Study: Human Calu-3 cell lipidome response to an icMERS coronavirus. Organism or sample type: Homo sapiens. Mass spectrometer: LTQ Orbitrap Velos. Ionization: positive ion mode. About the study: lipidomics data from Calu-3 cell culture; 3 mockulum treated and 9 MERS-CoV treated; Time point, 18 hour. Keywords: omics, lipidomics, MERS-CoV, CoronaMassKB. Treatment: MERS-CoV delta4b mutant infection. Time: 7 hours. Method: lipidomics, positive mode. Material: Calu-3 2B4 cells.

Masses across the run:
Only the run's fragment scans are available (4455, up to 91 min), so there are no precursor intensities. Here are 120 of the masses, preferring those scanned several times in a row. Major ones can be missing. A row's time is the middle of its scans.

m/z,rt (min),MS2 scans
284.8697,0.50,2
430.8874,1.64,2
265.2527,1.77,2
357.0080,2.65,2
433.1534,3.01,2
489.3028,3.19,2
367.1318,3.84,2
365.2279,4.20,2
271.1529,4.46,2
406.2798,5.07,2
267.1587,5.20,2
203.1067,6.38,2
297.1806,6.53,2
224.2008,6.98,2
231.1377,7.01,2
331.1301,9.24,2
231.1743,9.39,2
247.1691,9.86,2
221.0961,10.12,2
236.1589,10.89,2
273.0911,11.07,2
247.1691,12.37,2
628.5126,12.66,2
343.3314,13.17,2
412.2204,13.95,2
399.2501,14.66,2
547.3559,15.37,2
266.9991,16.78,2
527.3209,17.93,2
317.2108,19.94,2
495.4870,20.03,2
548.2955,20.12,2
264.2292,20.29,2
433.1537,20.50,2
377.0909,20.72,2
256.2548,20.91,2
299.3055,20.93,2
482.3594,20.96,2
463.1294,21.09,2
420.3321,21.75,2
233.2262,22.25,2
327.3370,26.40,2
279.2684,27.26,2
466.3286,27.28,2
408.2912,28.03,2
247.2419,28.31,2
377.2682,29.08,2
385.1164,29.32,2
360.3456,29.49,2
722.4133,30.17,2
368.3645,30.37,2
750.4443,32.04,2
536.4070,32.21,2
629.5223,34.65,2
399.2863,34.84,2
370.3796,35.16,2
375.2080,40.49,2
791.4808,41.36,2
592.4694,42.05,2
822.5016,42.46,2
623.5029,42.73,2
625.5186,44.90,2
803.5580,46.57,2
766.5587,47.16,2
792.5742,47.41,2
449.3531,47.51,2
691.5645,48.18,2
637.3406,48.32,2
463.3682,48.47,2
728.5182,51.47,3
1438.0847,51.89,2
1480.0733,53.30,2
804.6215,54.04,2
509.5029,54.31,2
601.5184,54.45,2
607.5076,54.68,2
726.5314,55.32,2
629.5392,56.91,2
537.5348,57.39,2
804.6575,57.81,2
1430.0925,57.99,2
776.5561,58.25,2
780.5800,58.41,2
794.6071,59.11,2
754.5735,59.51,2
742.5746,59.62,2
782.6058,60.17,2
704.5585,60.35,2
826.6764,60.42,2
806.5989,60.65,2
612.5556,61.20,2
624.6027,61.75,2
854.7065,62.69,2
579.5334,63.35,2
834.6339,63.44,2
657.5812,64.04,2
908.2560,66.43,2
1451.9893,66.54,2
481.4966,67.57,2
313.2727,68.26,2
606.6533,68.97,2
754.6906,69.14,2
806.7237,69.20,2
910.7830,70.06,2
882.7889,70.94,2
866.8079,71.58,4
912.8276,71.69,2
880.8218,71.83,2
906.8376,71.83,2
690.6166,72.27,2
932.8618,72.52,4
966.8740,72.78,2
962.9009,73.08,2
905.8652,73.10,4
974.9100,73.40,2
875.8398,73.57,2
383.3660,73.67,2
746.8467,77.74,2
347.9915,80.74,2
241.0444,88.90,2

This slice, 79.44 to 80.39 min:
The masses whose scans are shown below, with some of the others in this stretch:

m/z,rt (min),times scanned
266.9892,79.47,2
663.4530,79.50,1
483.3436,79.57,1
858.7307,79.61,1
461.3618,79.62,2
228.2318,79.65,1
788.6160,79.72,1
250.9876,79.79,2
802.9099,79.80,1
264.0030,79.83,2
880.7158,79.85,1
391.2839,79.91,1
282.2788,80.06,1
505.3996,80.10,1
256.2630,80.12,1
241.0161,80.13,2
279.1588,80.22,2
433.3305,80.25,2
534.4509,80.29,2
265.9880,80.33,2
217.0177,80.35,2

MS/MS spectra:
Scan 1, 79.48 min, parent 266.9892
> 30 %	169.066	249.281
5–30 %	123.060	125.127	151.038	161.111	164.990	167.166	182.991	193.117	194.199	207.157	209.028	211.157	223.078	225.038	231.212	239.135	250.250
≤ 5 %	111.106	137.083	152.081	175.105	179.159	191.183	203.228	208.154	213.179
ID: Likely inorganic or metal-containing ion. This scan alone may not settle the call.

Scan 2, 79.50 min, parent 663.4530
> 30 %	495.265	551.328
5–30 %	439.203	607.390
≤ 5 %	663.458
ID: Losses from the precursor: C4H8 to 607.390. Fragment formulas: 607.390 C38H56O4P+, 551.328 C34H48O4P+, 495.265 C30H40O4P+. [M+H]+ of C42H63O4P; best candidate, uncertain: Tris(2,4-di-tert-butylphenyl)phosphate, CC(C)(C)c1ccc(OP(=O)(Oc2ccc(C(C)(C)C)cc2C(C)(C)C)Oc2ccc(C(C)(C)C)cc2C(C)(C)C)c(C(C)(C)C)c1. Likely class: Organic phosphoric acids and derivatives.
Candidates for C42H63O4P [M+H]+, with the chance of each: Tris(2,4-di-tert-butylphenyl)phosphate, CC(C)(C)c1ccc(OP(=O)(Oc2ccc(C(C)(C)C)cc2C(C)(C)C)Oc2ccc(C(C)(C)C)cc2C(C)(C)C)c(C(C)(C)C)c1 (0.54) | tris(3,5-ditert-butylphenyl) phosphate, CC(C)(C)c1cc(OP(=O)(Oc2cc(C(C)(C)C)cc(C(C)(C)C)c2)Oc2cc(C(C)(C)C)cc(C(C)(C)C)c2)cc(C(C)(C)C)c1 (0.04) | not listed (0.42)

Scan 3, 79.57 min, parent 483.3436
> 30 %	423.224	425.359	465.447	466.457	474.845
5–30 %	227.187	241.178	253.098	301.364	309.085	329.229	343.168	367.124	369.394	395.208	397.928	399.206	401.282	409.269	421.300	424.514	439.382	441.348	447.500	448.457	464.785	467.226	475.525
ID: Ion formula C29H48NaO4+; adduct and structure open. This scan alone may not settle the call.

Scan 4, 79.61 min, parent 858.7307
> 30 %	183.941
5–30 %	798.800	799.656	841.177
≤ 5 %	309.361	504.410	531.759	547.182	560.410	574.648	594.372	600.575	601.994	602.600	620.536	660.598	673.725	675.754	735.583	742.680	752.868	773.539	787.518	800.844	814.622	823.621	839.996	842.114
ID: Tentative composition C50H101NO7P+. Another ion of the same compound would help confirm this. Much of the strong signal is not assigned to this ion.

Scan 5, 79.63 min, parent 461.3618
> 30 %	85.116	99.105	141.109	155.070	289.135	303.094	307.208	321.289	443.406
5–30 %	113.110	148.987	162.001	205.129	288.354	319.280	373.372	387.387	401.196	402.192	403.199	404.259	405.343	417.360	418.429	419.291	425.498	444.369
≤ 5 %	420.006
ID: Tentative composition C29H49O4+. This scan alone may not settle the call. Much of the strong signal is not assigned to this ion.

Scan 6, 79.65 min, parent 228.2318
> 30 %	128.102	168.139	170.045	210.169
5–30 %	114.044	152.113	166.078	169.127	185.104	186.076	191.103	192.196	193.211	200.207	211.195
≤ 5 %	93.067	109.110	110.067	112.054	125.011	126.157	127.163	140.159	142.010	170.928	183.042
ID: Tentative composition C14H30NO+. Much of the strong signal is not assigned to this ion.

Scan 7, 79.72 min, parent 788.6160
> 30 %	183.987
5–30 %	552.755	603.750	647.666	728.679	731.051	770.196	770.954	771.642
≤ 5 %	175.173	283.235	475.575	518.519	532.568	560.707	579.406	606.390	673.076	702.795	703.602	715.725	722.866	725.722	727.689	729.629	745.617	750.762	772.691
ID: Tentative composition C44H87NO8P+.

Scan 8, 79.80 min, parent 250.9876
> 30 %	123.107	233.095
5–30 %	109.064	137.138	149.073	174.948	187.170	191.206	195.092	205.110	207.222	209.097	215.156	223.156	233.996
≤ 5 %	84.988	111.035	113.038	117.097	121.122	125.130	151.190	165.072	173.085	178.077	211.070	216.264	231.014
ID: Likely inorganic or metal-containing ion. This scan alone may not settle the call.

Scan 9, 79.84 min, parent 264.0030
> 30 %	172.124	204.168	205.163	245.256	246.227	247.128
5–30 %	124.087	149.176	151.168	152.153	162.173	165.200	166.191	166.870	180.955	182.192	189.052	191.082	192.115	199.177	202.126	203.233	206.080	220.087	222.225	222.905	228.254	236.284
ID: Tentative composition C4H12NO8P2+. Much of the strong signal is not assigned to this ion.

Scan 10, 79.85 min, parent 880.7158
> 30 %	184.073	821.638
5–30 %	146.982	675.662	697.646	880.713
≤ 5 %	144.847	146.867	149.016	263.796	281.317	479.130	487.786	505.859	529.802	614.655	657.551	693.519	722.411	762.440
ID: Assigned product ions: 821.638 C47H91NaO7P+, 146.982 C2H5NaO4P+. Probably PC O-42:1, C50H100NO7P, as [M+Na]+.

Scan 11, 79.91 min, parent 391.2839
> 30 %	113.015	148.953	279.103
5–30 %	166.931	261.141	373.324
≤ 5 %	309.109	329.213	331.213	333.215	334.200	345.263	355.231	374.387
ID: Tentative composition C24H39O4+. This scan alone may not settle the call. Much of the strong signal is not assigned to this ion.

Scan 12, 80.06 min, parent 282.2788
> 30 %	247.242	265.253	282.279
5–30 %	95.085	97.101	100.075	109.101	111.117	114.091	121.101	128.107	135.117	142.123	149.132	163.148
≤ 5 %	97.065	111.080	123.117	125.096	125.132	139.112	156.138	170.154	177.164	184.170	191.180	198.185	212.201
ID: Losses from the precursor: NH3 to 265.253, H2O + NH3 to 247.242. Assigned product ions: 265.253 C18H33O+, 247.242 C18H31+, 97.101 C7H13+. Tentatively the lipid FA 18:1 amide (C18H35NO, [M+H]+).

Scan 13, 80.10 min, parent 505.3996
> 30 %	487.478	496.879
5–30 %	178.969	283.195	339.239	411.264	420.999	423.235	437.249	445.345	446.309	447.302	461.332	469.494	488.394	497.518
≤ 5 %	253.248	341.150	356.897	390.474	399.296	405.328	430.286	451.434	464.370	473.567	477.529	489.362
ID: Tentative composition C30H53N2O4+. This scan alone may not settle the call.

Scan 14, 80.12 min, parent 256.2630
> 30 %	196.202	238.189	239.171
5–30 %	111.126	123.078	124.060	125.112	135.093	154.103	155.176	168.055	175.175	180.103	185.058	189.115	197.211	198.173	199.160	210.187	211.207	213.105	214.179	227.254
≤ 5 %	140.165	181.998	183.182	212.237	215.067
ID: Tentative composition C16H34NO+.

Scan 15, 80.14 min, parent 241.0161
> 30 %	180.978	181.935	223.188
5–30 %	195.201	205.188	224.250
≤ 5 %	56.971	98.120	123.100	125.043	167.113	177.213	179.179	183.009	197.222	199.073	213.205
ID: Likely inorganic or metal-containing ion.

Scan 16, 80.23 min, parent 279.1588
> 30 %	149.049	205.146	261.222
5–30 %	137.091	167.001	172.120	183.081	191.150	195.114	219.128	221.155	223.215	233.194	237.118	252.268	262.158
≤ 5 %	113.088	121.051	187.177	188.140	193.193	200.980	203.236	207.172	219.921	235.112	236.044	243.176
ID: Ion formula C16H23O4+; adduct and structure open. This scan alone may not settle the call. Much of the strong signal is not assigned to this ion.

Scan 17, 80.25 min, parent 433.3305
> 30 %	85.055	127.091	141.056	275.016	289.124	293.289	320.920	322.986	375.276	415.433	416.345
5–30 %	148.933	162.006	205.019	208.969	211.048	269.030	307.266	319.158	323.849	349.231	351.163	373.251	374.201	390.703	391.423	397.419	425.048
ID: Tentative composition C27H45O4+. Much of the strong signal is not assigned to this ion.

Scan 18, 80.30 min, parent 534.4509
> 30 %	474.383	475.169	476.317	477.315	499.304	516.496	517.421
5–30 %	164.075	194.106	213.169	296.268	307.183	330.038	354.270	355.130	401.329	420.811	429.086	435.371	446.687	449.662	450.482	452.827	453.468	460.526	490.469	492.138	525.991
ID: Tentative composition C33H60NO4+.

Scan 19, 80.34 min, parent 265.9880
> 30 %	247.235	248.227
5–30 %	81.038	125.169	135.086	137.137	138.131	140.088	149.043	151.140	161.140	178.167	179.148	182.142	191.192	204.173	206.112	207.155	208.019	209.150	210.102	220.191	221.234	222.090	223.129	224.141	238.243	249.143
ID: Likely inorganic or metal-containing ion. This scan alone may not settle the call.

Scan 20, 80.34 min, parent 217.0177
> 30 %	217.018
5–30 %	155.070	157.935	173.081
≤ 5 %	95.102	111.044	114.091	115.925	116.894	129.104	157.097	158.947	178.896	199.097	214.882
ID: Low-mass fragments fit 111.044 C6H7O2+.

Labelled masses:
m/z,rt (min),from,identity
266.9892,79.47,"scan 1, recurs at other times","probably an inorganic or metal-containing ion (perhaps background, or a peak's tail)"
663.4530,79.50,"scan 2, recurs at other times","tentatively Tris(2,4-di-tert-butylphenyl)phosphate, C42H63O4P [M+H]+, usually a lab contaminant (perhaps background, or a peak's tail)"
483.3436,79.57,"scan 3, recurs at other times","probably C29H48NaO4+ (perhaps background, or a peak's tail)"
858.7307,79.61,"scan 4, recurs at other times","tentatively C50H101NO7P+ (the spectrum may be mixed) (perhaps background, or a peak's tail)"
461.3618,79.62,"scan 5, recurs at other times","tentatively C29H49O4+ (the spectrum may be mixed) (perhaps background, or a peak's tail)"
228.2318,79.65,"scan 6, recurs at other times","tentatively C14H30NO+ (the spectrum may be mixed) (perhaps background, or a peak's tail)"
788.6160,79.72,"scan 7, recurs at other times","tentatively C44H87NO8P+ (perhaps background, or a peak's tail)"
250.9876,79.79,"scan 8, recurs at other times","probably an inorganic or metal-containing ion (perhaps background, or a peak's tail)"
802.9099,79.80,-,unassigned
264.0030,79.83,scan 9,tentatively C4H12NO8P2+ (the spectrum may be mixed)
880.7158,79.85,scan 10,"likely PC O-42:1, C50H100NO7P [M+Na]+"
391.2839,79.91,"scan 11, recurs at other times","tentatively C24H39O4+ (the spectrum may be mixed) (perhaps background, or a peak's tail)"
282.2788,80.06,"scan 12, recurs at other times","tentatively FA 18:1 amide, C18H35NO [M+H]+, usually a lab contaminant (perhaps background, or a peak's tail)"
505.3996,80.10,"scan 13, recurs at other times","tentatively C30H53N2O4+ (perhaps background, or a peak's tail)"
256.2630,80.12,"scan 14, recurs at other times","tentatively C16H34NO+ (perhaps background, or a peak's tail)"
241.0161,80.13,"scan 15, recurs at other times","probably an inorganic or metal-containing ion (perhaps background, or a peak's tail)"
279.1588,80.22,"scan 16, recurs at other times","probably C16H23O4+ (the spectrum may be mixed) (perhaps background, or a peak's tail)"
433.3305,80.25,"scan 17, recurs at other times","tentatively C27H45O4+ (the spectrum may be mixed) (perhaps background, or a peak's tail)"
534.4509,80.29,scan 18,tentatively C33H60NO4+
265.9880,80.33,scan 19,probably an inorganic or metal-containing ion
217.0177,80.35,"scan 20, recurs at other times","unassigned (perhaps background, or a peak's tail)"